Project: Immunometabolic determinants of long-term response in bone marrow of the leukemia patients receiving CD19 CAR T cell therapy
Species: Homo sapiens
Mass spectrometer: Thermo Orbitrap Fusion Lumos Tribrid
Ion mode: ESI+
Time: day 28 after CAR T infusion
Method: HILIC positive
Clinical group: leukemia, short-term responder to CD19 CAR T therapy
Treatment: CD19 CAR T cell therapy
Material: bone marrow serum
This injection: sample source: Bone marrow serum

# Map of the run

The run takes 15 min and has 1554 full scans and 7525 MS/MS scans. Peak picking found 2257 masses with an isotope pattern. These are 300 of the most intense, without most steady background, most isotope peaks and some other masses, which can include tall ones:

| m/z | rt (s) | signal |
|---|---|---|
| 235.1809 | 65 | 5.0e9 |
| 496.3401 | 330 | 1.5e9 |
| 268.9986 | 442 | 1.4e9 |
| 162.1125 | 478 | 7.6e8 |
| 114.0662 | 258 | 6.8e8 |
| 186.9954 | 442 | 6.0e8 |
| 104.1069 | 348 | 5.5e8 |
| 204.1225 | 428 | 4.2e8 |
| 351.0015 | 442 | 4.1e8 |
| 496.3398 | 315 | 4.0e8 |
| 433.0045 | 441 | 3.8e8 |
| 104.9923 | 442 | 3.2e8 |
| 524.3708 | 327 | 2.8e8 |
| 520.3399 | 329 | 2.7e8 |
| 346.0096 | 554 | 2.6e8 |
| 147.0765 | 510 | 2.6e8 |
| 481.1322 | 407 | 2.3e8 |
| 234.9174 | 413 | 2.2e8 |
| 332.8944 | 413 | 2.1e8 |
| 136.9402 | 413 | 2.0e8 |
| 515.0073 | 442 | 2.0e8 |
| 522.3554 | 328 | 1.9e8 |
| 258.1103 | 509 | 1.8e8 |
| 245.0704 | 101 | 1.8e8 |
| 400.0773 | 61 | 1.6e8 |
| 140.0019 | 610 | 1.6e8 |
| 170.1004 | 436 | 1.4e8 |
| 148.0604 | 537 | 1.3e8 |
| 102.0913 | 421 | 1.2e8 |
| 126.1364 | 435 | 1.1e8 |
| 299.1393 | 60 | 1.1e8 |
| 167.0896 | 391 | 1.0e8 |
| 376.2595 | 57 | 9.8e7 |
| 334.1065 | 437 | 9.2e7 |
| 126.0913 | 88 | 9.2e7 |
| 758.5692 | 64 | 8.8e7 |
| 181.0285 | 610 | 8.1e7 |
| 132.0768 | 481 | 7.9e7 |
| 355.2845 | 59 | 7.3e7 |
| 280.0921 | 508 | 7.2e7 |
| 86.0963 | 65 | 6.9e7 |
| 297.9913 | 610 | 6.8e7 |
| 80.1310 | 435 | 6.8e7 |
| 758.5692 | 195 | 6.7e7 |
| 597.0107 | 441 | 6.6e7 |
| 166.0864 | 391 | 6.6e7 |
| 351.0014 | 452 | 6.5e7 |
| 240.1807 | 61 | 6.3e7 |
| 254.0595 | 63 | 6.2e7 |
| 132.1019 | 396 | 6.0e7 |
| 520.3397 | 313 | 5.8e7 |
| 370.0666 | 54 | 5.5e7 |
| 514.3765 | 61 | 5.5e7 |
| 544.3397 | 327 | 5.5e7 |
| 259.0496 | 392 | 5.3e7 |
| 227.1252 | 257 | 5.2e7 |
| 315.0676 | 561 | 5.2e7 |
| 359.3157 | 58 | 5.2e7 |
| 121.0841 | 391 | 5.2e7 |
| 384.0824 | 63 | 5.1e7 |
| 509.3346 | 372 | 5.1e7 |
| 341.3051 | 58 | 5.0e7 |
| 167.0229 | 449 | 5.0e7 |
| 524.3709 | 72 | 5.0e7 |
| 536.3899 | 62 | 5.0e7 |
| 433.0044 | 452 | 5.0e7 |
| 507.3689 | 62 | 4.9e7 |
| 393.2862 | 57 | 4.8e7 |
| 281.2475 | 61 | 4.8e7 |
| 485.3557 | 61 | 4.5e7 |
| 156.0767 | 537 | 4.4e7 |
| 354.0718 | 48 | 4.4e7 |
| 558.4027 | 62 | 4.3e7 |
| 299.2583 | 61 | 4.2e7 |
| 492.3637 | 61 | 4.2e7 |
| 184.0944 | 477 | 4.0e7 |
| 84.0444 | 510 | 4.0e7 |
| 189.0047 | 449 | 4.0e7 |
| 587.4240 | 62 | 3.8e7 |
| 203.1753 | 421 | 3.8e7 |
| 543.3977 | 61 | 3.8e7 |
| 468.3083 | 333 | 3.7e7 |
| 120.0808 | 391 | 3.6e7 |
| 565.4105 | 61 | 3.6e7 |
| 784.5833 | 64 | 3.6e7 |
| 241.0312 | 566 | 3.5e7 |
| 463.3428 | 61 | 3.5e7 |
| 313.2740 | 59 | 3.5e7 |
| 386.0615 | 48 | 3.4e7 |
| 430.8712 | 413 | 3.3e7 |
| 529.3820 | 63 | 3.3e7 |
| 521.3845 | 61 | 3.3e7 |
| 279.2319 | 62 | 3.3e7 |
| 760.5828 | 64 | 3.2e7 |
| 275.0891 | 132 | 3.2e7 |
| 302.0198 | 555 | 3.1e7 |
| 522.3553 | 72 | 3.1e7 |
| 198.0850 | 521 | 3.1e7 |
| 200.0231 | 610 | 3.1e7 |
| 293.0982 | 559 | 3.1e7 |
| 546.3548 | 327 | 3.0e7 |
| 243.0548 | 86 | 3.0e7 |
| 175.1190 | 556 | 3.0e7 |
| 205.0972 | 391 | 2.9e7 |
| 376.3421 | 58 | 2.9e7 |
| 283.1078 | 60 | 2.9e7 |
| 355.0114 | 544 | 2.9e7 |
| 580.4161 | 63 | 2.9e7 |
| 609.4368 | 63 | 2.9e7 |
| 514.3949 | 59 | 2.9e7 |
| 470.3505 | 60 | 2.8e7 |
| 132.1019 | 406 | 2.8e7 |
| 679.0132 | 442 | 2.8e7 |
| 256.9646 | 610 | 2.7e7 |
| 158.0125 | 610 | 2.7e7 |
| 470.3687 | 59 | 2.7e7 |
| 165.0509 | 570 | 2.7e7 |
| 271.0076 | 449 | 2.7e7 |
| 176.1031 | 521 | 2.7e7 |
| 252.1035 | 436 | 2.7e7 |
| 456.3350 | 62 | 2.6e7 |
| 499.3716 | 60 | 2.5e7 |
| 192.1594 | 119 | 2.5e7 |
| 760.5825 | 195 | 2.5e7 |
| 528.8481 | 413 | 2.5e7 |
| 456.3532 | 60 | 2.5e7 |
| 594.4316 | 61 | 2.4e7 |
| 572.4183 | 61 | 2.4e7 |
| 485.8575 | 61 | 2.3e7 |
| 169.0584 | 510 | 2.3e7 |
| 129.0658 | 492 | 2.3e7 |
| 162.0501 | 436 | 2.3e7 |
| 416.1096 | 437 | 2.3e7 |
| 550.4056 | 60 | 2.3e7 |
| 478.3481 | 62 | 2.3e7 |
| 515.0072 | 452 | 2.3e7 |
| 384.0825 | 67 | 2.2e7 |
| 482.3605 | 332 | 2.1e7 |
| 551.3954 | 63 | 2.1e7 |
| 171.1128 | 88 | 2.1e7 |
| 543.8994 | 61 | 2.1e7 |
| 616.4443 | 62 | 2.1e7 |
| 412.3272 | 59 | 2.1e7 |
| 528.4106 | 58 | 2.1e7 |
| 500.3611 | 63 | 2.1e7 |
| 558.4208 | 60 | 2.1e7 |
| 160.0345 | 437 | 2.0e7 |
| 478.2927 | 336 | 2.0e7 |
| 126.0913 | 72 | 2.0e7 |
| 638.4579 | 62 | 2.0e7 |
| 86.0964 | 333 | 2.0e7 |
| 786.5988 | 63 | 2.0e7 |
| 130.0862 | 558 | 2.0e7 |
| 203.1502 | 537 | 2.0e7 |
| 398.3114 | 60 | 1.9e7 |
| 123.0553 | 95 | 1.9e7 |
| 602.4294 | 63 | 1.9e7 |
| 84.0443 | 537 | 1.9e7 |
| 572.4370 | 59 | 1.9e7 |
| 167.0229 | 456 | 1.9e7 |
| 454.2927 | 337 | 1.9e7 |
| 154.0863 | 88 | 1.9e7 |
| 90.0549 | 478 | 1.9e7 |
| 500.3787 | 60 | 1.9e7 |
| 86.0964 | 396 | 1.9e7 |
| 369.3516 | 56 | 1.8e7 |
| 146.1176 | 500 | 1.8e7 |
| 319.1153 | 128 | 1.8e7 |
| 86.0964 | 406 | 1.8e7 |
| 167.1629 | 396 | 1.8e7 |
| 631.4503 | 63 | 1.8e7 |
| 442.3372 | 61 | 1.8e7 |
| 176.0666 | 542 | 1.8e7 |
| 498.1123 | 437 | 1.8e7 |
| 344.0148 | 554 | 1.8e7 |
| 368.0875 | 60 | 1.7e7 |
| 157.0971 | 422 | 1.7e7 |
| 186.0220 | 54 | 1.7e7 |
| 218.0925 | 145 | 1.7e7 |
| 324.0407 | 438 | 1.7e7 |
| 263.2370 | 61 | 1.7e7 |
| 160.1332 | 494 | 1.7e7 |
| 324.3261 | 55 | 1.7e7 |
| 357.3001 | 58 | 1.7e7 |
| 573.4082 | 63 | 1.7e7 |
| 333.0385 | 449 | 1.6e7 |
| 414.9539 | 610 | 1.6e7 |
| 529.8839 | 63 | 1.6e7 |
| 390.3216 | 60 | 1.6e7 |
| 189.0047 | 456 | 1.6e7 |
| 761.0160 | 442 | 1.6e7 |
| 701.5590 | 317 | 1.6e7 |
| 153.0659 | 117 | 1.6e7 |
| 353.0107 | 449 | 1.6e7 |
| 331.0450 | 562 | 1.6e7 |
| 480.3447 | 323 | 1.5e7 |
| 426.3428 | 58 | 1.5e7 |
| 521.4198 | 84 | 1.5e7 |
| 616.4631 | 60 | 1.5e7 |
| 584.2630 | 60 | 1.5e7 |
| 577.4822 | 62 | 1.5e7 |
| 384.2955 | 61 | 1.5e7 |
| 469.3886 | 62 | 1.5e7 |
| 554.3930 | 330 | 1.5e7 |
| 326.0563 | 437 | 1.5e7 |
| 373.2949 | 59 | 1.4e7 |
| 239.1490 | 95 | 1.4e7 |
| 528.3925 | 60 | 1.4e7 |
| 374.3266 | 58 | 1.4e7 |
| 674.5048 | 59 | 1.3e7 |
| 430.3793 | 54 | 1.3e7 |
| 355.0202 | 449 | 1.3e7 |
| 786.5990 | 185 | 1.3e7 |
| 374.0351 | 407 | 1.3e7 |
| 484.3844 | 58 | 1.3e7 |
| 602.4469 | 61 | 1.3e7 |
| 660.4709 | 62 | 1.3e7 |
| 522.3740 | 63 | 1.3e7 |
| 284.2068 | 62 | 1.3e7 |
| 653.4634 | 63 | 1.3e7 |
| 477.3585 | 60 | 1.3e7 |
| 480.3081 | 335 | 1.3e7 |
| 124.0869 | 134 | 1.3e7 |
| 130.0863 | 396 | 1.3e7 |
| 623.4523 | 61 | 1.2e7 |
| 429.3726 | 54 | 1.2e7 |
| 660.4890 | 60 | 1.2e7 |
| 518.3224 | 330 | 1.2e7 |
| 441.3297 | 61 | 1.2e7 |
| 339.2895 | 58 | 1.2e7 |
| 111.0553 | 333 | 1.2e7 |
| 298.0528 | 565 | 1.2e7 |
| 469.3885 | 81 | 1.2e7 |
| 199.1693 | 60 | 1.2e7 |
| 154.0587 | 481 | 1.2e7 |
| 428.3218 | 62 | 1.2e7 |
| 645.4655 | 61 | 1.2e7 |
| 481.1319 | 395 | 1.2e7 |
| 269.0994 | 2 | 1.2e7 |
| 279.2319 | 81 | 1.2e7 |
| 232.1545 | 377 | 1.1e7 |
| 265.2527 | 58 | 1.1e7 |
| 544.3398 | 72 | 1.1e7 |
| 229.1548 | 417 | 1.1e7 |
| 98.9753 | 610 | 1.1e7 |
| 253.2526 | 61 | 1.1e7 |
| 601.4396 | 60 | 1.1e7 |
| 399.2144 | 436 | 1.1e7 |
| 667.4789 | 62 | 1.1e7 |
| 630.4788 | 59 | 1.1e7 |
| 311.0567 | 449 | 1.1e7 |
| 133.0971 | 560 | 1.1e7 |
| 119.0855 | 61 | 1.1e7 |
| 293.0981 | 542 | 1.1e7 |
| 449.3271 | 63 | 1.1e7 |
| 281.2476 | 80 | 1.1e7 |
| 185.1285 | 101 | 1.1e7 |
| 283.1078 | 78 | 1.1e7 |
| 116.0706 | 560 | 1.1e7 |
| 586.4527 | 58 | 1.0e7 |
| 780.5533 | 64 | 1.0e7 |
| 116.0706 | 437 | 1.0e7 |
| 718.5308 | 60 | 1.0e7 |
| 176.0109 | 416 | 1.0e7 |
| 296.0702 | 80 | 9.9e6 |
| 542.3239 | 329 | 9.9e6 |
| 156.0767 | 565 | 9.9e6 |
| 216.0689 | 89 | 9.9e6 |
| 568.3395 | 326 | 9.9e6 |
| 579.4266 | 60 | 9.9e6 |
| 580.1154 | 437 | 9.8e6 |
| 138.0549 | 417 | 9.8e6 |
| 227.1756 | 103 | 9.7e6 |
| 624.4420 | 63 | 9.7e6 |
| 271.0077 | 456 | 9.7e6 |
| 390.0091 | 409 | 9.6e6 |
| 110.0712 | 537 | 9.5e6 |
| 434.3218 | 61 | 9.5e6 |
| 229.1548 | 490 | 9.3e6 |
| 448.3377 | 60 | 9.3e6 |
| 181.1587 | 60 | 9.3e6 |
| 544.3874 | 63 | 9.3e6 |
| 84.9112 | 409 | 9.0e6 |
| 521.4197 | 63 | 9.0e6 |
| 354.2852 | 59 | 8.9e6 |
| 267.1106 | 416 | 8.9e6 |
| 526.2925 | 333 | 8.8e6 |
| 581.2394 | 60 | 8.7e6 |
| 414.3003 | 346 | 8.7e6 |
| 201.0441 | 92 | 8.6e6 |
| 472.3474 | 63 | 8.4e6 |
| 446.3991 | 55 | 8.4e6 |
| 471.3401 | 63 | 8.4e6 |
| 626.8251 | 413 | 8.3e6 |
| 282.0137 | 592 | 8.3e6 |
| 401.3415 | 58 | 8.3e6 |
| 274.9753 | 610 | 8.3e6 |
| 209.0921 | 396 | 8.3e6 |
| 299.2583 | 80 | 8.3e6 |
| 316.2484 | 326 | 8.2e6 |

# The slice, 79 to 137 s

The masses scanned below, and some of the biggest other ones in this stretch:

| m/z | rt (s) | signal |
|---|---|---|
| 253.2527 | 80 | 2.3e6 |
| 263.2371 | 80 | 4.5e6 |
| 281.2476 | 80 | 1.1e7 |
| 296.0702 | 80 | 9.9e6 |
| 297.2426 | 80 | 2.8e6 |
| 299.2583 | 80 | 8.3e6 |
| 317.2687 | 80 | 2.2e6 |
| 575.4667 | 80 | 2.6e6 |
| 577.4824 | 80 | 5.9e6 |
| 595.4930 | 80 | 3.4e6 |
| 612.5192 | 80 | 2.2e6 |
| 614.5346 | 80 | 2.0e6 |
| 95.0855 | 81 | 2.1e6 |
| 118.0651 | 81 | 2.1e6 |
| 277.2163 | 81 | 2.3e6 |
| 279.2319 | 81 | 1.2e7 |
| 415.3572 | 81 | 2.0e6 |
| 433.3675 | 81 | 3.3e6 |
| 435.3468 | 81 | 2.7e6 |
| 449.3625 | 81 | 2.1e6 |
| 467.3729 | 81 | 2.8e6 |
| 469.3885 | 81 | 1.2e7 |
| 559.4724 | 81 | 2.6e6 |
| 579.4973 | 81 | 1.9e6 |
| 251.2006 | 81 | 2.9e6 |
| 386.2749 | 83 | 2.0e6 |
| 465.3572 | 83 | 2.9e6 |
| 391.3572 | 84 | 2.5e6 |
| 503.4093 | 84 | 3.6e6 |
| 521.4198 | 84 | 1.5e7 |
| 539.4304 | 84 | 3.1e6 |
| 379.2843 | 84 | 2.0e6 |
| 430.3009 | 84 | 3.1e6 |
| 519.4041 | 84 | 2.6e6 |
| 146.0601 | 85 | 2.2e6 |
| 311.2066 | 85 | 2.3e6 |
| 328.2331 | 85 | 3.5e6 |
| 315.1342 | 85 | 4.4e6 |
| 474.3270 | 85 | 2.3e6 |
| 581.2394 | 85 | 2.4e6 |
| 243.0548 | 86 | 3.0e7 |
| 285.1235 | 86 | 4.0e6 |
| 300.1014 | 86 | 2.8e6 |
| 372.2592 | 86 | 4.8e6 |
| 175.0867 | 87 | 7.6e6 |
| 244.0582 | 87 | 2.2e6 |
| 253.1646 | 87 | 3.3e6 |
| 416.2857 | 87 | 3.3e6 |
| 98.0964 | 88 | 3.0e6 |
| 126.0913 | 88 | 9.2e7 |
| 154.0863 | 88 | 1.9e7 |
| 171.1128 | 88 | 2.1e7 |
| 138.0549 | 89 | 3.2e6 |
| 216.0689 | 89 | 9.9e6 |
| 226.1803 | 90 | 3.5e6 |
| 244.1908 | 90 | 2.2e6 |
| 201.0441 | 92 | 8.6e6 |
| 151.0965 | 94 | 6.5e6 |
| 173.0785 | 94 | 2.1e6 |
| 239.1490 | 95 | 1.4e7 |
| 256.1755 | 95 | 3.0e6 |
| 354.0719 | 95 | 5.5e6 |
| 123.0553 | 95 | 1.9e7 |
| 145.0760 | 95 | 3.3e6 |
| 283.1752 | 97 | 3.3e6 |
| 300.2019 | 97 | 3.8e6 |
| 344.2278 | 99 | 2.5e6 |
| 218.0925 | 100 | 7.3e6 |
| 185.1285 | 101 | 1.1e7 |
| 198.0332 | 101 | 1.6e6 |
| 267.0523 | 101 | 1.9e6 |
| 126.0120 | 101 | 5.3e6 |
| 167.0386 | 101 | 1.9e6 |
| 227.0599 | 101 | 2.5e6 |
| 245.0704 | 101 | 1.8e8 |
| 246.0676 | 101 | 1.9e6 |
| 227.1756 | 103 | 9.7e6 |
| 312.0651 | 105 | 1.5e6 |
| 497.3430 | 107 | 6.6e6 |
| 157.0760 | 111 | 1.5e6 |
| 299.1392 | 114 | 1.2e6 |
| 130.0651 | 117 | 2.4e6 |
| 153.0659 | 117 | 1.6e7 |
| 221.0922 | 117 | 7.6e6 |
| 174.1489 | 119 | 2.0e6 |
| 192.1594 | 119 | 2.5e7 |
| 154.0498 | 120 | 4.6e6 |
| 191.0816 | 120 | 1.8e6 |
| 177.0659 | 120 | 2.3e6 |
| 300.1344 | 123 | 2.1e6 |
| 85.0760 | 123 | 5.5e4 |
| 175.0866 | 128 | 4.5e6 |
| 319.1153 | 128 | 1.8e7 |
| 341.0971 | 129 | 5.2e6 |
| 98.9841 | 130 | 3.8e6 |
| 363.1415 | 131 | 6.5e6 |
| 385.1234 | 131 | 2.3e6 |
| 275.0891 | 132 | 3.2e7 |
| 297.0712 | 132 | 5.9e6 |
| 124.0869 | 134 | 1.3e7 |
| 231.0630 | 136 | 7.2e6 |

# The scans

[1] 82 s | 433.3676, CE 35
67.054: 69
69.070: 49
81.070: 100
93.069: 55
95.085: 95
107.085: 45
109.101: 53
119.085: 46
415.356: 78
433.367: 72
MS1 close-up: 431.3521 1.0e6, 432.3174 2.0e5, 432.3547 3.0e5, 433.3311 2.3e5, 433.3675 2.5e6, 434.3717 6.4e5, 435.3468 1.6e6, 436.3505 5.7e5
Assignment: Ion formula C28H49O3+; adduct and structure open.
Peak assignments:
  433.367: precursor
  415.356: C28H47O2+ loss of H2O
  119.085: C9H11+
  109.101: C8H13+
  107.085: C8H11+
  95.085: C7H11+
  93.069: C7H9+
  81.070: C6H9+
  69.070: C5H9+
  67.054: C5H7+

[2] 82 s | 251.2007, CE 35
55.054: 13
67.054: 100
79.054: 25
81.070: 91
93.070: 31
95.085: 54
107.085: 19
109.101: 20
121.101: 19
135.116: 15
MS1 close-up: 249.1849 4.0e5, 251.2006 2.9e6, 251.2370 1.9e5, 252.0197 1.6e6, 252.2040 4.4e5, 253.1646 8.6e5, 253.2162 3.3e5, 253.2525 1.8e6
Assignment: Ion formula C16H27O2+; adduct and structure open.
Peak assignments:
  135.116: C10H15+
  121.101: C9H13+
  109.101: C8H13+
  107.085: C8H11+
  95.085: C7H11+
  93.070: C7H9+
  81.070: C6H9+
  79.054: C6H7+
  67.054: C5H7+
  55.054: C4H7+

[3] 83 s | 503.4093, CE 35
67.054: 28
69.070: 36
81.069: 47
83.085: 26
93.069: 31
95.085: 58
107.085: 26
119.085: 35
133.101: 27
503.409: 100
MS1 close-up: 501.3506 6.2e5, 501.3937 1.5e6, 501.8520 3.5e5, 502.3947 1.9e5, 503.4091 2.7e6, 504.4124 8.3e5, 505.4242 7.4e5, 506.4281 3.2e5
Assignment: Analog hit: Panaxatriol | CC1(C)CCCC(C)(C2CCC3(C)C2C(O)CC2C4(C)CCC(O)C(C)(C)C4C(O)CC23C)O1 | [M+H-H2O]+ | delta +44.0262 | +C2H4O. 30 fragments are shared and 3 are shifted. Ion formula C32H55O4+. The scaffold is a hypothesis.
Peak assignments:
  503.409: precursor
  133.101: C10H13+
  119.085: C9H11+
  107.085: C8H11+
  95.085: C7H11+
  93.069: C7H9+
  83.085: C6H11+
  81.069: C6H9+
  69.070: C5H9+
  67.054: C5H7+

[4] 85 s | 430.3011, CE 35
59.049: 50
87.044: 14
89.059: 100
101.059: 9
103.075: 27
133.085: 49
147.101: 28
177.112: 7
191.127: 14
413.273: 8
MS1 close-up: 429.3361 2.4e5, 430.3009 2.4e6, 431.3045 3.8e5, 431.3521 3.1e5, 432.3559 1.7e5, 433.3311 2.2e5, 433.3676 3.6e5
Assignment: Likely formula C19H40O9 ([M+NH4]+, ion C19H44NO9+). Likely class: Organooxygen compounds.
Peak assignments:
  413.273: C19H41O9+ loss of NH3
  191.127: C9H19O4+
  177.112: C8H17O4+
  147.101: C7H15O3+
  133.085: C6H13O3+
  103.075: C5H11O2+
  101.059: C5H9O2+
  89.059: C4H9O2+
  87.044: C4H7O2+
  59.049: C3H7O+

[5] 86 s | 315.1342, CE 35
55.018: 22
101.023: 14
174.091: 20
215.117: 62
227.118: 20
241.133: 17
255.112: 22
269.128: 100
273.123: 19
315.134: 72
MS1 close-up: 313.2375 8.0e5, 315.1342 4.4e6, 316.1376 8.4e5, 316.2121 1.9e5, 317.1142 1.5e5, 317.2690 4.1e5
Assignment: Likely formula C17H18N2O4 ([M+H]+, ion C17H19N2O4+).
Peak assignments:
  315.134: precursor
  273.123: C15H17N2O3+ loss of C2H2O
  269.128: C16H17N2O2+ loss of CH2O2
  255.112: C15H15N2O2+ loss of C2H4O2
  241.133: C15H17N2O+ loss of C2H2O3
  227.118: C14H15N2O+ loss of C3H4O3
  215.117: C13H15N2O+
  174.091: C11H12NO+
  101.023: C4H5O3+
  55.018: C3H3O+

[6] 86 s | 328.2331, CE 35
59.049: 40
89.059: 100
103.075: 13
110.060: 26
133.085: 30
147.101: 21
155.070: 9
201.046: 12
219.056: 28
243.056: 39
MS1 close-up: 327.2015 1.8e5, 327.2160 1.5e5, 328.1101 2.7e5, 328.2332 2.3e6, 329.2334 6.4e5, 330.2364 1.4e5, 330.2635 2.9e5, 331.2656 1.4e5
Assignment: Ion formula C14H34NO7+; adduct and structure open. Likely class: Organooxygen compounds.
Peak assignments:
  155.070: C8H11O3+
  147.101: C7H15O3+
  133.085: C6H13O3+
  103.075: C5H11O2+
  89.059: C4H9O2+
  59.049: C3H7O+

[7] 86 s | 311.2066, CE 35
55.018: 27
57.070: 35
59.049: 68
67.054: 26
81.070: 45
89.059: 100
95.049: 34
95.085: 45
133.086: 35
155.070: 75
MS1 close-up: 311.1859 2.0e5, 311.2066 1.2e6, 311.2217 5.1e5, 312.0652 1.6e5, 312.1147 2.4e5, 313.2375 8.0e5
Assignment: Likely formula C14H30O7 ([M+H]+, ion C14H31O7+).
Peak assignments:
  155.070: C8H11O3+
  133.086: C6H13O3+
  95.085: C7H11+
  95.049: C6H7O+
  89.059: C4H9O2+
  81.070: C6H9+
  67.054: C5H7+
  59.049: C3H7O+
  57.070: C4H9+
  55.018: C3H3O+
Candidates for C14H30O7 [M+H]+, with the chance of each:
  COCCOCCOCCOCCOCCOCCOC, p=0.11
  OCCOCCOCCCOCCCOCCOCCO, p=0.04
  something else, p=0.85

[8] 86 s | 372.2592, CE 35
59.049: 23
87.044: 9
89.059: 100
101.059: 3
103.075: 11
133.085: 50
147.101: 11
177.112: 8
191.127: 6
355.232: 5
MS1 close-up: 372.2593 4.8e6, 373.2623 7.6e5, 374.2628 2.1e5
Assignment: Likely formula C16H34O8 ([M+NH4]+, ion C16H38NO8+).
Peak assignments:
  355.232: C16H35O8+ loss of NH3
  191.127: C9H19O4+
  177.112: C8H17O4+
  147.101: C7H15O3+
  133.085: C6H13O3+
  103.075: C5H11O2+
  89.059: C4H9O2+
  87.044: C4H7O2+
  59.049: C3H7O+
Candidates for C16H34O8 [M+NH4]+, with the chance of each:
  COCCOCCOCCOCCOCCOCCOCCOC, p=0.08
  CC(O)COC(C)COCCOCCOCCOCCOCCO (in silico), p=0.06
  OCCCOCCOCCOCCOCCOCCOCCCO, p=0.04
  something else, p=0.82

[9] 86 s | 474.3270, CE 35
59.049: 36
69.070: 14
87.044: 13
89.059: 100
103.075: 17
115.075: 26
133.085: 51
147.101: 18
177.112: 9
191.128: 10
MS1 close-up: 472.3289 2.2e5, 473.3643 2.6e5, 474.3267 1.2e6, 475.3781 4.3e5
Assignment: Likely formula C21H44O10 ([M+NH4]+, ion C21H48NO10+).
Peak assignments:
  191.128: C9H19O4+
  177.112: C8H17O4+
  147.101: C7H15O3+
  133.085: C6H13O3+
  115.075: C6H11O2+
  103.075: C5H11O2+
  89.059: C4H9O2+
  87.044: C4H7O2+
  69.070: C5H9+
  59.049: C3H7O+
Candidates for C21H44O10 [M+NH4]+, with the chance of each:
  CCOCCOCCOCCOCCOCCOCCOCCOCCOCCOC, p=0.12
  something else, p=0.88

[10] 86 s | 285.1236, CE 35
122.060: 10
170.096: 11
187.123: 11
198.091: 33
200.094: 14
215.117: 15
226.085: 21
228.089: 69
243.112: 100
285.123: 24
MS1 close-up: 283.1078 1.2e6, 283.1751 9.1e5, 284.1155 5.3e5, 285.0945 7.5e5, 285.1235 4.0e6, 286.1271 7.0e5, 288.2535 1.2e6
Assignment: Likely formula C16H16N2O3 ([M+H]+, ion C16H17N2O3+).
Peak assignments:
  285.123: precursor
  243.112: C14H15N2O2+ loss of C2H2O
  228.089: C13H12N2O2+•
  226.085: C14H12NO2+ loss of C2H5NO
  215.117: C13H15N2O+ loss of C3H2O2
  200.094: C12H12N2O+•
  198.091: C13H12NO+ loss of C3H5NO2
  187.123: C12H15N2+ loss of C4H2O3
  170.096: C12H12N+
  122.060: C7H8NO+

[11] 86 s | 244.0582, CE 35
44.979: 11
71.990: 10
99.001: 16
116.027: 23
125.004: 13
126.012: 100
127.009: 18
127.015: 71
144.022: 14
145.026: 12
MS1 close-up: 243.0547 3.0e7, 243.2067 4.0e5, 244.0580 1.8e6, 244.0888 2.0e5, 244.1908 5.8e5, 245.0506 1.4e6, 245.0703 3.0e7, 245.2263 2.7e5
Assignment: Tentatively CON=C(C(=O)NCC=O)c1csc(N)n1 (C8H10N4O3S, [M+H]+). The selected precursor is its M+1 isotope peak.

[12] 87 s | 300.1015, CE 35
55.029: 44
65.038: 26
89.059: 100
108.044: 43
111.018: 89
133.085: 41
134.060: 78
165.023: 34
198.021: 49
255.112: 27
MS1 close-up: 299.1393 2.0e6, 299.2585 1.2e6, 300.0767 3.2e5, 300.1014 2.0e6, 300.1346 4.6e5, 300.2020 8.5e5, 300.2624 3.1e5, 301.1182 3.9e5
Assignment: Best ion formula, uncertain: C12H18N3O4S+. Likely class: Benzene and substituted derivatives. The spectrum may be mixed.
Peak assignments:
  198.021: C8H8NO3S+
  134.060: C8H8NO+
  133.085: C6H13O3+
  111.018: C4H3N2O2+
  108.044: C6H6NO+
  89.059: C4H9O2+
  65.038: C5H5+
  55.029: C2H3N2+
Candidates for C12H17N3O4S [M+H]+, with the chance of each:
  Imipenem, CC(O)C1C(=O)N2C(C(=O)O)=C(SCCNC=N)CC12, p=0.07
  N-[4-(propan-2-ylcarbamoylsulfamoyl)phenyl]acetamide, CC(=O)Nc1ccc(S(=O)(=O)NC(=O)NC(C)C)cc1, p=0.03
  something else, p=0.90

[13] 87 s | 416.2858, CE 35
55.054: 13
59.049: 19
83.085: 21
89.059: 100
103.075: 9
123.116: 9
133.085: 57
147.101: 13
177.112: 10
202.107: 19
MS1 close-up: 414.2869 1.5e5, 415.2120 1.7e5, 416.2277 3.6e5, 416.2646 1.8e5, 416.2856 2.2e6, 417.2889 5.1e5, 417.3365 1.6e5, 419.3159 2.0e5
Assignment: Likely formula C18H38O9 ([M+NH4]+, ion C18H42NO9+).
Peak assignments:
  202.107: C9H16NO4+
  177.112: C8H17O4+
  147.101: C7H15O3+
  133.085: C6H13O3+
  123.116: C9H15+
  103.075: C5H11O2+
  89.059: C4H9O2+
  83.085: C6H11+
  59.049: C3H7O+
  55.054: C4H7+
Candidates for C18H38O9 [M+NH4]+, with the chance of each:
  CC(O)COC(C)COCCOCCOCCOCCOCCOCCO (in silico), p=0.13
  COCCOCCOCCOCCOCCOCCOCCOCCCO, p=0.05
  COCCOCCOCCOCCOCCOCCOCCOCCOC, p=0.05
  CC(CO)OCC(C)OCCOCCOCCOCCOCCOCCO (in silico), p=0.03
  something else, p=0.74

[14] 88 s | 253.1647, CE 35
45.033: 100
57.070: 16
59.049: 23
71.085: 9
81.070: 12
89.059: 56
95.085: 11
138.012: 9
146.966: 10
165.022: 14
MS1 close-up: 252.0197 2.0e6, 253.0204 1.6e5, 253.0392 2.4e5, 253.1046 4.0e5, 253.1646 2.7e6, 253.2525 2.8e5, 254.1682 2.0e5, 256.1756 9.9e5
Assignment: Likely formula C11H24O6 ([M+H]+, ion C11H25O6+).
Peak assignments:
  95.085: C7H11+
  89.059: C4H9O2+
  81.070: C6H9+
  71.085: C5H11+
  59.049: C3H7O+
  57.070: C4H9+
  45.033: C2H5O+

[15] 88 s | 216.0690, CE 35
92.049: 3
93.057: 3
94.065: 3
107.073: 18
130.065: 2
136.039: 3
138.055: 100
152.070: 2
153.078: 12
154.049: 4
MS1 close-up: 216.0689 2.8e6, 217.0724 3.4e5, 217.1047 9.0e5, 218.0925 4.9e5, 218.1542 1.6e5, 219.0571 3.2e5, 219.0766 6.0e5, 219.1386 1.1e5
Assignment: Likely formula C9H13NO3S ([M+H]+, ion C9H14NO3S+).
Peak assignments:
  154.049: C7H8NO3+ loss of C2H6S
  153.078: C8H11NO2+•
  138.055: C7H8NO2+ loss of C2H6OS
  107.073: C7H9N+•
Candidates for C9H13NO3S [M+H]+, with the chance of each:
  3,4-dimethoxy-2-(methylsulfinylmethyl)pyridine, COc1ccnc(CS(C)=O)c1OC, p=0.54
  something else, p=0.46

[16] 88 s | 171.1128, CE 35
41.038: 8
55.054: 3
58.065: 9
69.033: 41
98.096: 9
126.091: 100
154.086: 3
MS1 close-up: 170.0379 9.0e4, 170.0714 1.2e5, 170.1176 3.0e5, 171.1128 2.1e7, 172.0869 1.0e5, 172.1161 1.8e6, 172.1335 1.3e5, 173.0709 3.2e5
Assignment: Level 2: Levetiracetam | C8H14N2O2 | [M+H]+ | C1CC(=O)N(C(CC)C(N)=O)C1.
Peak assignments:
  154.086: C8H12NO2+ loss of NH3
  126.091: C7H12NO+ loss of CH3NO
  98.096: C6H12N+ loss of C2H3NO2
  69.033: C4H5O+
  58.065: C3H8N+
  55.054: C4H7+
  41.038: C3H5+

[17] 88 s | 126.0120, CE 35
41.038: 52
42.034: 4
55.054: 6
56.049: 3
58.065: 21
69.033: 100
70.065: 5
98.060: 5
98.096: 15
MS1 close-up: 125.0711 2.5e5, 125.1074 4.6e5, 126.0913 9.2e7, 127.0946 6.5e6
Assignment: Ion formula C4H4N3S+; adduct and structure open. May be an in-source fragment. The spectrum may be mixed.

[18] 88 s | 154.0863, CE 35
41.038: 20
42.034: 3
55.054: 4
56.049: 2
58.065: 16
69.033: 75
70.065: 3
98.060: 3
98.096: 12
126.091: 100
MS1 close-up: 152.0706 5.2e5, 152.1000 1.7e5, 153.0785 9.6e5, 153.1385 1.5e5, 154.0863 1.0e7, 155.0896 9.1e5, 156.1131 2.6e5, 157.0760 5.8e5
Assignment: Elutes with scan 16, and together they fit one molecule, C8H14N2O2, as [M+H]+ there and [M+H-NH3]+ here. The ion is then C8H12NO2+.
Peak assignments:
  126.091: C7H12NO+ loss of CO
  98.096: C6H12N+ loss of C2O2
  69.033: C4H5O+ loss of C4H7NO
  58.065: C3H8N+ loss of C5H4O2
  55.054: C4H7+ loss of C4H5NO2
  41.038: C3H5+

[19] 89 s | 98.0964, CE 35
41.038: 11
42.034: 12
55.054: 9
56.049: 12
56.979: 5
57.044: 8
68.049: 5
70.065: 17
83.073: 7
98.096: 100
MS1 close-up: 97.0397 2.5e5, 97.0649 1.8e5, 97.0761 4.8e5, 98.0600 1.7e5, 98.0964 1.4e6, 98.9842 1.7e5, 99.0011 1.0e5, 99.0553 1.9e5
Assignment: Ion formula C6H12N+; adduct and structure open.
Peak assignments:
  98.096: precursor
  70.065: C4H8N+ loss of C2H4
  68.049: C4H6N+ loss of C2H6
  56.049: C3H6N+ loss of C3H6
  55.054: C4H7+ loss of C2H5N
  42.034: C2H4N+ loss of C4H8
  41.038: C3H5+ loss of C3H7N

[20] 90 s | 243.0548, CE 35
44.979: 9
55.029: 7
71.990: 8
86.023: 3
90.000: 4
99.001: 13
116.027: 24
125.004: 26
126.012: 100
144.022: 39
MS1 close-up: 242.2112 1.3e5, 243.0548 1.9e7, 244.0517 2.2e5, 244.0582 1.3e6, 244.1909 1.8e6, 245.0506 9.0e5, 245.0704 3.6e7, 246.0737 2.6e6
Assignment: Ion formula C8H11N4O3S+; adduct and structure open.
Peak assignments:
  144.022: C4H6N3OS+ loss of C4H5NO2
  126.012: C4H4N3S+
  125.004: C4H3N3S+•
  116.027: C3H6N3S+
  99.001: C3H3N2S+
  90.000: C2H4NOS+
  71.990: C2H2NS+
  55.029: C2H3N2+
  44.979: CHS+

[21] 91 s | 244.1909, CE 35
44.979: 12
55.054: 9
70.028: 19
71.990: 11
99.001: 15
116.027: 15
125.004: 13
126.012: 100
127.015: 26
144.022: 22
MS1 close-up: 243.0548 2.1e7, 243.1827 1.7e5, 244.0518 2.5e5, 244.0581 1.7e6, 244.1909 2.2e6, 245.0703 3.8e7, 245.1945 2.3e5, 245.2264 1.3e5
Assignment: Best ion formula, uncertain: C13H26NO3+. Much of the strong signal is not assigned to this ion.

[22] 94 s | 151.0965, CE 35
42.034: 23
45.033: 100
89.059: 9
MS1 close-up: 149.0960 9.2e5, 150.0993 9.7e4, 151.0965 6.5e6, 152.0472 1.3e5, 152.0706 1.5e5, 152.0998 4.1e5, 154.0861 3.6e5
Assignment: Likely Triethylene glycol, OCCOCCOCCO (C6H14O4, [M+H]+).
Peak assignments:
  89.059: C4H9O2+ loss of C2H6O2
  45.033: C2H5O+
Candidates for C6H14O4 [M+H]+, with the chance of each:
  Triethylene glycol, OCCOCCOCCO, p=0.77
  something else, p=0.23

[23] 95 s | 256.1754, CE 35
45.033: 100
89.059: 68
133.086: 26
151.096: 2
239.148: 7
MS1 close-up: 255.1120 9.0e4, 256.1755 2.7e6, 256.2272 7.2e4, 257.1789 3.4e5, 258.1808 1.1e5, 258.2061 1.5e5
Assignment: Likely formula C10H22O6 ([M+NH4]+, ion C10H26NO6+).
Peak assignments:
  239.148: C10H23O6+ loss of NH3
  133.086: C6H13O3+
  89.059: C4H9O2+
  45.033: C2H5O+
Candidates for C10H22O6 [M+NH4]+, with the chance of each:
  pentaethylene glycol, OCCOCCOCCOCCOCCO, p=0.16
  something else, p=0.84

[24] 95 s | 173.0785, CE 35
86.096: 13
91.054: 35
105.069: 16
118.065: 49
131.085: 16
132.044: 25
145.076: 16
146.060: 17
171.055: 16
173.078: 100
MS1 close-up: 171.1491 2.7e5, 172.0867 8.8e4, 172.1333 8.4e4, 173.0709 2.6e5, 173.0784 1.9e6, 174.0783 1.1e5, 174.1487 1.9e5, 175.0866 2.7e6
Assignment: Elutes with scan 22, and together they fit one molecule, C6H14O4, as [M+H]+ there and [M+Na]+ here. From this scan alone: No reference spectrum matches. No confident formula.

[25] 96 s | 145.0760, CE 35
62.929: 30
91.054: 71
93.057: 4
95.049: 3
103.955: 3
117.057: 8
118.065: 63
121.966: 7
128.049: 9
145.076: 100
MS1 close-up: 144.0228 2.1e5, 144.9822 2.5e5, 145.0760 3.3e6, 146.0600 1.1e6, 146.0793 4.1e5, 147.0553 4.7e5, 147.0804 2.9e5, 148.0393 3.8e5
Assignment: Likely formula C9H8N2 ([M+H]+, ion C9H9N2+).
Peak assignments:
  145.076: precursor
  128.049: C9H6N+ loss of NH3
  118.065: C8H8N+ loss of HCN
  117.057: C8H7N+•
  91.054: C7H7+ loss of C2H2N2
Candidates for C9H8N2 [M+H]+, with the chance of each:
  3-Aminoquinoline, Nc1cnc2ccccc2c1, p=0.25
  5-aminoisoquinoline, Nc1cccc2cnccc12, p=0.06
  something else, p=0.69

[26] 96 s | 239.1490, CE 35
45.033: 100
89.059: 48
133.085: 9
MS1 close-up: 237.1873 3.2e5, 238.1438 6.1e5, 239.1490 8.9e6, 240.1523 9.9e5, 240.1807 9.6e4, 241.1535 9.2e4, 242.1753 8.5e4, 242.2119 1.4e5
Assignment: Elutes with scan 23, and together they fit one molecule, C10H22O6, as [M+NH4]+ there and [M+H]+ here. [M+H]+ of C10H22O6; probably pentaethylene glycol, OCCOCCOCCOCCOCCO or a near isomer. Likely class: Organooxygen compounds.
Peak assignments:
  133.085: C6H13O3+
  89.059: C4H9O2+
  45.033: C2H5O+
Candidates for C10H22O6 [M+H]+, with the chance of each:
  pentaethylene glycol, OCCOCCOCCOCCOCCO, p=0.33
  something else, p=0.67

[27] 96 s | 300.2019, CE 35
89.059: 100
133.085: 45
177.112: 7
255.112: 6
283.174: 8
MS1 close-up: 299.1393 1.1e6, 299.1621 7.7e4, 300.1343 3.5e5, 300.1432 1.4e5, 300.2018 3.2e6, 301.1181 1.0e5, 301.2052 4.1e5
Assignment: Hexaethylene glycol, OCCOCCOCCOCCOCCOCCO or a close isomer (C12H26O7, [M+NH4]+). Likely class: Organooxygen compounds.
Peak assignments:
  283.174: C12H27O7+ loss of NH3
  133.085: C6H13O3+
  89.059: C4H9O2+
Candidates for C12H26O7 [M+NH4]+, with the chance of each:
  Hexaethylene glycol, OCCOCCOCCOCCOCCOCCO, p=0.47
  something else, p=0.53

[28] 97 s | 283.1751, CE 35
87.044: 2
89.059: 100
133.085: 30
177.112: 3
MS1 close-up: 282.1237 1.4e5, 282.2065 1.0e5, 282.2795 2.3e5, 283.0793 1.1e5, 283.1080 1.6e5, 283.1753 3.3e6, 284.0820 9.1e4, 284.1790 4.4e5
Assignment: Appears at about the same time as scan 27, and together they fit one molecule, C12H26O7, as [M+NH4]+ there and [M+H]+ here. [M+H]+ of C12H26O7; probably Hexaethylene glycol, OCCOCCOCCOCCOCCOCCO or a near isomer.
Peak assignments:
  133.085: C6H13O3+
  89.059: C4H9O2+
Candidates for C12H26O7 [M+H]+, with the chance of each:
  Hexaethylene glycol, OCCOCCOCCOCCOCCOCCO, p=0.41
  something else, p=0.59

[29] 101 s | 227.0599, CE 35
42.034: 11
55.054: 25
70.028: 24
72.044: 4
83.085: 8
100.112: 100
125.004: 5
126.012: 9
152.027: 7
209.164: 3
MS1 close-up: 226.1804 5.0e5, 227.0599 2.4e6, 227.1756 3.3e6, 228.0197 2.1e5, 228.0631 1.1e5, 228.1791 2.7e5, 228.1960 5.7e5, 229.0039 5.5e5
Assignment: Ion formula C8H11N4O2S+; adduct and structure open. Another ion of the same compound would help confirm this. Much of the strong signal is not assigned to this ion. The spectrum may be mixed.

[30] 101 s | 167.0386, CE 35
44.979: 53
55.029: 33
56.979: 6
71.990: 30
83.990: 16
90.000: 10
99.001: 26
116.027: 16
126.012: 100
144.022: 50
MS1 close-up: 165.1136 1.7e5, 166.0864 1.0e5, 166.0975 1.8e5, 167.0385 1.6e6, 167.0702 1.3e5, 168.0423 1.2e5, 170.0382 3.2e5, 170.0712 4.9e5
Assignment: Best ion formula, uncertain: C6H7N4S+.
Peak assignments:
  126.012: C4H4N3S+ loss of C2H3N
  99.001: C3H3N2S+ loss of C3H4N2
  83.990: C3H2NS+ loss of C3H5N3
  71.990: C2H2NS+ loss of C4H5N3
  56.979: C2HS+
  55.029: C2H3N2+
  44.979: CHS+

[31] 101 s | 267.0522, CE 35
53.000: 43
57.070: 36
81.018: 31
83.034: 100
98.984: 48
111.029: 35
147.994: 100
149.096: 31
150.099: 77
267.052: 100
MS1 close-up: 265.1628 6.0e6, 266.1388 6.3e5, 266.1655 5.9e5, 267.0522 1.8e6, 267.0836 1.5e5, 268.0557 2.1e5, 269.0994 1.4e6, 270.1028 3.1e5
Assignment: Tentatively CON=C(C(=O)NCCO)c1csc(N)n1 (C8H12N4O3S, [M+Na]+). Another ion of the same compound would help confirm this.
Peak assignments:
  267.052: precursor
  147.994: C4H3N3NaS+
  57.070: C4H9+
  53.000: CH2NaO+

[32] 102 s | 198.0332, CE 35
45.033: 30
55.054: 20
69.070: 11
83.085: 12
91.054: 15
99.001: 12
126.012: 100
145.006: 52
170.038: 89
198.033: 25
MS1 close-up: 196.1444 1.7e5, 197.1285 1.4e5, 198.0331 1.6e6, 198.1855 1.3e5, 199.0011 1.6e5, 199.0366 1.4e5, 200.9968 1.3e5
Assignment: Ion formula C7H8N3O2S+; adduct and structure open.
Peak assignments:
  198.033: precursor
  170.038: C6H8N3OS+ loss of CO
  145.006: C4H5N2O2S+ loss of C3H3N
  126.012: C4H4N3S+ loss of C3H4O2
  99.001: C3H3N2S+ loss of C4H5NO2
  55.054: C4H7+
  45.033: C2H5O+

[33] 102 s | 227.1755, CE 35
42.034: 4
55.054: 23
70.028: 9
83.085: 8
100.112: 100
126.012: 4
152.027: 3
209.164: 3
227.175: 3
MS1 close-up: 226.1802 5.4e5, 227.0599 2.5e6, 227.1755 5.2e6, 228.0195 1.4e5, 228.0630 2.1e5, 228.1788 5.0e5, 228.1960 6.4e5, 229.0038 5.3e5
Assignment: Ion formula C12H23N2O2+; adduct and structure open.
Peak assignments:
  227.175: precursor
  100.112: C6H14N+
  83.085: C6H11+
  70.028: C3H4NO+
  55.054: C4H7+
  42.034: C2H4N+

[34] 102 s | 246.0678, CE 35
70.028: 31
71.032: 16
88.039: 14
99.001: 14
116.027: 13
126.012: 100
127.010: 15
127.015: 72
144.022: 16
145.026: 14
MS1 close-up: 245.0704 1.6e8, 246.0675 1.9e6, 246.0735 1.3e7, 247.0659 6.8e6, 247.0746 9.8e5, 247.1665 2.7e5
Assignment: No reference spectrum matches. No confident formula. Low-mass fragments fit 88.039 C3H6NO2+. The spectrum may be mixed.

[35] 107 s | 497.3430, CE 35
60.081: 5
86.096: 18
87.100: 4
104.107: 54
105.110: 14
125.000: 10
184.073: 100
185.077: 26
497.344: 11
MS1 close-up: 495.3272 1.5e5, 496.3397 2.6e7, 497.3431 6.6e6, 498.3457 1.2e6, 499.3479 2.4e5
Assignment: Ion formula C24H51NO7P+; adduct and structure open. The selected precursor is its M+1 isotope peak.

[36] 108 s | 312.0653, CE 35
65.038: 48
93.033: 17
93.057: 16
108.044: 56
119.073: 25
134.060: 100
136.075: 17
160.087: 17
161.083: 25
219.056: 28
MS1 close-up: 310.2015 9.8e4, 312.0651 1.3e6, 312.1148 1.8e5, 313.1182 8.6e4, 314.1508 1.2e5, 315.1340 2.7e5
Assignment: [M+H]+ of C12H13N3O5S; a weak lead is N4-acetyl-5-hydroxysulfamethoxazole*, CC(=O)Nc1ccc(S(=O)(=O)Nc2cc(CO)on2)cc1 or something close to it. Likely class: Benzene and substituted derivatives.
Peak assignments:
  161.083: C10H11NO+•
  160.087: C9H10N3+
  136.075: C8H10NO+
  134.060: C8H8NO+
  119.073: C8H9N+•
  108.044: C6H6NO+
  93.057: C6H7N+•
  93.033: C6H5O+
  65.038: C5H5+
Candidates for C12H13N3O5S [M+H]+, with the chance of each:
  N4-acetyl-5-hydroxysulfamethoxazole*, CC(=O)Nc1ccc(S(=O)(=O)Nc2cc(CO)on2)cc1, p=0.37
  something else, p=0.63

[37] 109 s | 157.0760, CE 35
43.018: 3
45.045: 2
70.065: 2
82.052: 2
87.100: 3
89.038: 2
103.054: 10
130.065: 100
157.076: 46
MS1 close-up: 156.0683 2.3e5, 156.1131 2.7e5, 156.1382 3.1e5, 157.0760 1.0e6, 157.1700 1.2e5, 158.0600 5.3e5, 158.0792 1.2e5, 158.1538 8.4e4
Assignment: Ion formula C10H9N2+; adduct and structure open. May be an in-source fragment.
Peak assignments:
  157.076: precursor
  130.065: C9H8N+ loss of HCN
  103.054: C8H7+ loss of C2H2N2

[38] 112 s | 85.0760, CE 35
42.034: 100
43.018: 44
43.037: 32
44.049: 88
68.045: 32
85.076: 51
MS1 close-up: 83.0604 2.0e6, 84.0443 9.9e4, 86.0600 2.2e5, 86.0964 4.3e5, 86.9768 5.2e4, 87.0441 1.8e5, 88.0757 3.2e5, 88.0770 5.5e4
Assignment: Ion formula C4H9N2+; adduct and structure open.
Peak assignments:
  85.076: precursor
  44.049: C2H6N+ loss of C2H3N
  42.034: C2H4N+ loss of C2H5N

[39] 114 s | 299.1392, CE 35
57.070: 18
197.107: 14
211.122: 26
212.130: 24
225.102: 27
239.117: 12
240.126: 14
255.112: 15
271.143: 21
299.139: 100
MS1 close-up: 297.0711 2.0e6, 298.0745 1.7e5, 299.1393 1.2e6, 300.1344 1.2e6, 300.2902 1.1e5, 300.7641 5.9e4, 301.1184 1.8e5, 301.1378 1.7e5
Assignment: Likely formula C17H18N2O3 ([M+H]+, ion C17H19N2O3+).
Peak assignments:
  299.139: precursor
  271.143: C16H19N2O2+ loss of CO
  255.112: C15H15N2O2+ loss of C2H4O
  240.126: C15H16N2O+•
  239.117: C15H15N2O+ loss of C2H4O2
  225.102: C14H13N2O+ loss of C3H6O2
  212.130: C14H16N2+•
  211.122: C14H15N2+ loss of C3H4O3
  197.107: C13H13N2+
  57.070: C4H9+

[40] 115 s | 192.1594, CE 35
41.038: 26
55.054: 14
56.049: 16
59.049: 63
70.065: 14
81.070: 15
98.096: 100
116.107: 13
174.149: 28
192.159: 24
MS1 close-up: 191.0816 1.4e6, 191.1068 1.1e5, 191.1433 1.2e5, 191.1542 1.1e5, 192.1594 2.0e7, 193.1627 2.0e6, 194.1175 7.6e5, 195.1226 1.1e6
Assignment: Putatively Triisopropanolamine (C9H21NO3, [M+H]+): OC(C)CN(CC(C)O)CC(C)O.
Peak assignments:
  192.159: precursor
  174.149: C9H20NO2+ loss of H2O
  116.107: C6H14NO+ loss of C3H8O2
  98.096: C6H12N+
  81.070: C6H9+
  70.065: C4H8N+
  59.049: C3H7O+
  56.049: C3H6N+
  55.054: C4H7+
  41.038: C3H5+

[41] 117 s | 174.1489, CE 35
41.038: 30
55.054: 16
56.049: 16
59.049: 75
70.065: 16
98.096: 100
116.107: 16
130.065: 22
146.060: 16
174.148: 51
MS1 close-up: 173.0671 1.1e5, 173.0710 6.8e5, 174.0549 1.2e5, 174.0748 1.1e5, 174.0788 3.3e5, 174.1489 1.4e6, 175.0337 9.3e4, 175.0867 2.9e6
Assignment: Comes out with scan 40, and the two masses fit one molecule, C9H21NO3, as [M+H]+ there and [M+H-H2O]+ here. That would make the ion C9H20NO2+.
Peak assignments:
  174.148: precursor
  116.107: C6H14NO+ loss of C3H6O
  98.096: C6H12N+ loss of C3H8O2
  70.065: C4H8N+
  59.049: C3H7O+
  56.049: C3H6N+
  55.054: C4H7+
  41.038: C3H5+

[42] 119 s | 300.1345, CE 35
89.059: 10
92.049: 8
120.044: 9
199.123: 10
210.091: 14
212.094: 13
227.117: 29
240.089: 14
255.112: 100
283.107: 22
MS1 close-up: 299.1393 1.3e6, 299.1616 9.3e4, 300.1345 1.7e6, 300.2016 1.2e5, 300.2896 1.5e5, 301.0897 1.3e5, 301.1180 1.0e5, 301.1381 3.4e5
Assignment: Ion formula C16H18N3O3+; adduct and structure open.
Peak assignments:
  283.107: C16H15N2O3+ loss of NH3
  255.112: C15H15N2O2+ loss of CH3NO
  240.089: C14H12N2O2+•
  227.117: C14H15N2O+ loss of C2H3NO2
  212.094: C13H12N2O+•
  210.091: C14H12NO+ loss of C2H6N2O2
  199.123: C13H15N2+
  120.044: C7H6NO+
  92.049: C6H6N+

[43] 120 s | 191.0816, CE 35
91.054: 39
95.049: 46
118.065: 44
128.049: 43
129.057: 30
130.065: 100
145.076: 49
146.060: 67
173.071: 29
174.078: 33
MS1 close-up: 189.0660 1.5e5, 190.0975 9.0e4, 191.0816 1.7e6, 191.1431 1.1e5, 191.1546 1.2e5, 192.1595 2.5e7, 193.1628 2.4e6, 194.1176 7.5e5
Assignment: Likely formula C10H10N2O2 ([M+H]+, ion C10H11N2O2+).
Peak assignments:
  174.078: C10H10N2O+•
  173.071: C10H9N2O+ loss of H2O
  146.060: C9H8NO+ loss of CH3NO
  145.076: C9H9N2+ loss of CH2O2
  130.065: C9H8N+ loss of CH3NO2
  129.057: C9H7N+•
  128.049: C9H6N+ loss of CH5NO2
  118.065: C8H8N+ loss of C2H3NO2
  95.049: C6H7O+ loss of C4H4N2O
  91.054: C7H7+

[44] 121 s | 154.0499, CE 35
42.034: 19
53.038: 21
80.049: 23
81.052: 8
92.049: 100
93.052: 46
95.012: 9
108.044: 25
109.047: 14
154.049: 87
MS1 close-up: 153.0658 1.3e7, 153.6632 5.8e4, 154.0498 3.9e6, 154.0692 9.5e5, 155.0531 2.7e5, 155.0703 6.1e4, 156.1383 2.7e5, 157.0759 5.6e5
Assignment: Likely formula C7H7NO3 ([M+H]+, ion C7H8NO3+).
Peak assignments:
  154.049: precursor
  108.044: C6H6NO+ loss of CH2O2
  95.012: C5H3O2+ loss of C2H5NO
  92.049: C6H6N+ loss of CH2O3
  80.049: C5H6N+ loss of C2H2O3
  53.038: C4H5+
  42.034: C2H4N+
Candidates for C7H7NO3 [M+H]+, with the chance of each:
  1-methyl-4-oxopyridine-3-carboxylic acid, Cn1ccc(=O)c(C(=O)O)c1, p=0.24
  4-Hydroxy-6-methylnicotinic acid, Cc1cc(=O)c(C(=O)O)c[nH]1, p=0.06
  something else, p=0.70

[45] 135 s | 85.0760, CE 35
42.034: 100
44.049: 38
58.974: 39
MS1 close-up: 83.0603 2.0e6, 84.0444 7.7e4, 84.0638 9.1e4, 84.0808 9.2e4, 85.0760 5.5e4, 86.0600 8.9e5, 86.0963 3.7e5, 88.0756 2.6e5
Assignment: Ion formula C4H9N2+; adduct and structure open.
Peak assignments:
  44.049: C2H6N+ loss of C2H3N
  42.034: C2H4N+ loss of C2H5N

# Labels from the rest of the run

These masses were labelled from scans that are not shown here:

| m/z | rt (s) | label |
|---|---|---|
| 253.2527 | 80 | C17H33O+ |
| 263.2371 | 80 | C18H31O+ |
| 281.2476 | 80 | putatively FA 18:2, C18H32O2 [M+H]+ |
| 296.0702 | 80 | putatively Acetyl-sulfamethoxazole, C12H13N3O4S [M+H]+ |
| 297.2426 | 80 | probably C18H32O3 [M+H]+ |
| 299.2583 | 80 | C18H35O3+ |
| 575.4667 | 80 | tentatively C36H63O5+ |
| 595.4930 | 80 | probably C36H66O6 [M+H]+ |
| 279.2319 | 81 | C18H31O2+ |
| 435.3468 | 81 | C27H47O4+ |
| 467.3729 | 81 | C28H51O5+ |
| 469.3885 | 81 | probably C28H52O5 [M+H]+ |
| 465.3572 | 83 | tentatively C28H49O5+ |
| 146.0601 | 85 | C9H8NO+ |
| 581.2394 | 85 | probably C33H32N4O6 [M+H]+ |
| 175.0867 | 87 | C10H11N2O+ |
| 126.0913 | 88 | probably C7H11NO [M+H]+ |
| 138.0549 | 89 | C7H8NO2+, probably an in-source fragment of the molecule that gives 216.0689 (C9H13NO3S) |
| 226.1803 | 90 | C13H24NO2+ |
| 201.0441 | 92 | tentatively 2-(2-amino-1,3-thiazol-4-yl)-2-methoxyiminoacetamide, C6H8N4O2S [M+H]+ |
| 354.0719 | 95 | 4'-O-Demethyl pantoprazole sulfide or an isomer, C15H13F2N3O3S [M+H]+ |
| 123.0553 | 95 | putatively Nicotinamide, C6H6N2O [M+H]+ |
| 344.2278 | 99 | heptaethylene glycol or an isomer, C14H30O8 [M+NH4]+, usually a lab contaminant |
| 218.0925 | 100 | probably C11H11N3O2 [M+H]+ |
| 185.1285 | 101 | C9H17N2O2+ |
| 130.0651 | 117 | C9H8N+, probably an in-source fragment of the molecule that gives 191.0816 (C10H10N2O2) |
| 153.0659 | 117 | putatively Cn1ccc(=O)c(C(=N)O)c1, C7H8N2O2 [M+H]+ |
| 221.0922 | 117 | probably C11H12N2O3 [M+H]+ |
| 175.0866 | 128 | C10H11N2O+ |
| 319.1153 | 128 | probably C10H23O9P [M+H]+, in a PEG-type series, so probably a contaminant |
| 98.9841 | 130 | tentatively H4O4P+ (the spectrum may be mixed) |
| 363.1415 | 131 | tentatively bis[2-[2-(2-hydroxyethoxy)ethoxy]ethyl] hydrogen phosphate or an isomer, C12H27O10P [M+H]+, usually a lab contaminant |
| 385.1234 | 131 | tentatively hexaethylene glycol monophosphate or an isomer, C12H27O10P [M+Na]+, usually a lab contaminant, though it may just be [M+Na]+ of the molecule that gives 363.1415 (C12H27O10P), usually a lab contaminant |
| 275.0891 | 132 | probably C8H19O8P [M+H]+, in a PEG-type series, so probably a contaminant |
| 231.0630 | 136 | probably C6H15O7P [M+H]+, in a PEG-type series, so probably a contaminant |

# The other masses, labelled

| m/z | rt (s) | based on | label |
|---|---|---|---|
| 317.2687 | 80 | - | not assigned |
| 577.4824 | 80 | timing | probably [M+H-H2O]+ of the molecule that gives 595.4930 (C36H66O6) |
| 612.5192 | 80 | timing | probably [M+NH4]+ of the molecule that gives 595.4930 (C36H66O6) |
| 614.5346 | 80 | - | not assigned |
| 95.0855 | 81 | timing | probably an in-source fragment of the molecule that gives 251.2006 (C16H27O2+) |
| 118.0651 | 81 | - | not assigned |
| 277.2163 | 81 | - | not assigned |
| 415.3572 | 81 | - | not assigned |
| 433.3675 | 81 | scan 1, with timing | probably [M+H-2H2O]+ of the molecule that gives 469.3885 (C28H52O5) |
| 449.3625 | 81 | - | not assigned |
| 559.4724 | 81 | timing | probably [M+H-2H2O]+ of the molecule that gives 595.4930 (C36H66O6) |
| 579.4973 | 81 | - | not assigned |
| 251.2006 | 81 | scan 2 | C16H27O2+ |
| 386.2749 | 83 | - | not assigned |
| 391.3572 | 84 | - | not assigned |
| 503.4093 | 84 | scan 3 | C32H55O4+ |
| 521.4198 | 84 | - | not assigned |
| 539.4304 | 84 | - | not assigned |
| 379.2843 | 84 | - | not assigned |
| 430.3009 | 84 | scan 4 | probably C19H40O9 [M+NH4]+ |
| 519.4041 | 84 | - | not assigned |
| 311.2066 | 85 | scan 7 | probably C14H30O7 [M+H]+ |
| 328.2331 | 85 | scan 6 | C14H34NO7+, in a PEG-type series, so probably a contaminant |
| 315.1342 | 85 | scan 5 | probably C17H18N2O4 [M+H]+ |
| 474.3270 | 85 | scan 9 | probably C21H44O10 [M+NH4]+ |
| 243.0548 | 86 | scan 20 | C8H11N4O3S+ |
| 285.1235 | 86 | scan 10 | probably C16H16N2O3 [M+H]+ |
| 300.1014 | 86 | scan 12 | tentatively C12H18N3O4S+ (the spectrum may be mixed) |
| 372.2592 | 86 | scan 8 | probably C16H34O8 [M+NH4]+, in a PEG-type series, so probably a contaminant |
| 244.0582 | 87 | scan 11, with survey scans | probably an isotope peak of 243.0548 |
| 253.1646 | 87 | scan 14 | probably C11H24O6 [M+H]+ |
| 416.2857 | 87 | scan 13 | probably C18H38O9 [M+NH4]+, in a PEG-type series, so probably a contaminant |
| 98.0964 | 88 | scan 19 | C6H12N+ |
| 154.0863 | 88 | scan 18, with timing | probably [M+H-NH3]+ of the molecule that gives 171.1128 (putatively Levetiracetam) |
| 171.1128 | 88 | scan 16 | putatively Levetiracetam, C8H14N2O2 [M+H]+ |
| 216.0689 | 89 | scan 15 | probably C9H13NO3S [M+H]+ |
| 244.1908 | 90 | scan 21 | tentatively C13H26NO3+ (the spectrum may be mixed) |
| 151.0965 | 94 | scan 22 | likely Triethylene glycol, C6H14O4 [M+H]+, usually a lab contaminant |
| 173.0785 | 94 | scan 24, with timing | probably [M+Na]+ of the molecule that gives 151.0965 (likely Triethylene glycol), usually a lab contaminant |
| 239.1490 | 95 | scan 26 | likely pentaethylene glycol or an isomer, C10H22O6 [M+H]+, usually a lab contaminant |
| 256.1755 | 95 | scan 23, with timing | probably [M+NH4]+ of the molecule that gives 239.1490 (likely pentaethylene glycol or an isomer), usually a lab contaminant |
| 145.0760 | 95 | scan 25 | probably C9H8N2 [M+H]+ |
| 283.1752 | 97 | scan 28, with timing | probably [M+H]+ of the molecule that gives 300.2019 (Hexaethylene glycol or an isomer), usually a lab contaminant |
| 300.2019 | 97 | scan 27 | Hexaethylene glycol or an isomer, C12H26O7 [M+NH4]+, usually a lab contaminant |
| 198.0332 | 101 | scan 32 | C7H8N3O2S+ |
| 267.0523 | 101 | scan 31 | tentatively CON=C(C(=O)NCCO)c1csc(N)n1, C8H12N4O3S [M+Na]+ |
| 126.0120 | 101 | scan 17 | probably C4H4N3S+ (the spectrum may be mixed) |
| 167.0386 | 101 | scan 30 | tentatively C6H7N4S+ |
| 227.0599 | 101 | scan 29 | probably C8H11N4O2S+ (the spectrum may be mixed) |
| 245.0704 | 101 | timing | probably [M+H]+ of the molecule that gives 267.0523 (tentatively CON=C(C(=O)NCCO)c1csc(N)n1) |
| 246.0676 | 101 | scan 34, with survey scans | probably an isotope peak of 245.0704 |
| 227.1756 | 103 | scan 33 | C12H23N2O2+ |
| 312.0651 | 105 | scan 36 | probably C12H13N3O5S [M+H]+ |
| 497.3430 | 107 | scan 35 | perhaps an isotope peak of C24H51NO7P+ |
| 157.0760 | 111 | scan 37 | C10H9N2+ |
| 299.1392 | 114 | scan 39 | probably C17H18N2O3 [M+H]+ |
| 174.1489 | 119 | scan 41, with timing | probably [M+H-H2O]+ of the molecule that gives 192.1594 (putatively Triisopropanolamine), usually a lab contaminant |
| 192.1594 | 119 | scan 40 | putatively Triisopropanolamine, C9H21NO3 [M+H]+, usually a lab contaminant |
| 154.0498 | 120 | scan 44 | probably C7H7NO3 [M+H]+ |
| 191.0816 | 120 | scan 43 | probably C10H10N2O2 [M+H]+ |
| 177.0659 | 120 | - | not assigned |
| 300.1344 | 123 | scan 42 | C16H18N3O3+ |
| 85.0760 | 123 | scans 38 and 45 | C4H9N2+ |
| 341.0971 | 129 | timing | probably [M+Na]+ of the molecule that gives 319.1153 (C10H23O9P), in a PEG-type series, so probably a contaminant |
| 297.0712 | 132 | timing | probably [M+Na]+ of the molecule that gives 275.0891 (C8H19O8P), in a PEG-type series, so probably a contaminant |
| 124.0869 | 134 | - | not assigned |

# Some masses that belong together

- At 80 s, 4 masses probably come from one molecule, C36H66O6: 595.4930 [M+H]+, 612.5192 [M+NH4]+, 577.4824 [M+H-H2O]+ and 559.4724 [M+H-2H2O]+.
- At 81 s, 2 masses probably come from one molecule, C28H52O5: 469.3885 [M+H]+ and 433.3675 [M+H-2H2O]+.
- At 88 s, 2 masses probably come from one molecule, putatively Levetiracetam (C8H14N2O2): 171.1128 [M+H]+ and 154.0863 [M+H-NH3]+.
- At 89 s, 2 masses probably come from one molecule, C9H13NO3S: 216.0689 [M+H]+ and 138.0549 fragment.
- At 94 s, 2 masses probably come from one molecule, likely Triethylene glycol (C6H14O4), usually a lab contaminant: 151.0965 [M+H]+ and 173.0785 [M+Na]+.
- At 95 s, 2 masses probably come from one molecule, likely pentaethylene glycol or an isomer (C10H22O6), usually a lab contaminant: 239.1490 [M+H]+ and 256.1755 [M+NH4]+.
- At 97 s, 2 masses probably come from one molecule, Hexaethylene glycol or an isomer (C12H26O7), usually a lab contaminant: 300.2019 [M+NH4]+ and 283.1752 [M+H]+.
- At 101 s, 2 masses probably come from one molecule, tentatively CON=C(C(=O)NCCO)c1csc(N)n1 (C8H12N4O3S): 267.0523 [M+Na]+ and 245.0704 [M+H]+.
- At 119 s, 2 masses probably come from one molecule, putatively Triisopropanolamine (C9H21NO3), usually a lab contaminant: 192.1594 [M+H]+ and 174.1489 [M+H-H2O]+.
- At 120 s, 2 masses probably come from one molecule, C10H10N2O2: 191.0816 [M+H]+ and 130.0651 fragment.
- At 128 s, 2 masses probably come from one molecule, C10H23O9P, in a PEG-type series, so probably a contaminant: 319.1153 [M+H]+ and 341.0971 [M+Na]+.
- At 132 s, 2 masses probably come from one molecule, C8H19O8P, in a PEG-type series, so probably a contaminant: 275.0891 [M+H]+ and 297.0712 [M+Na]+.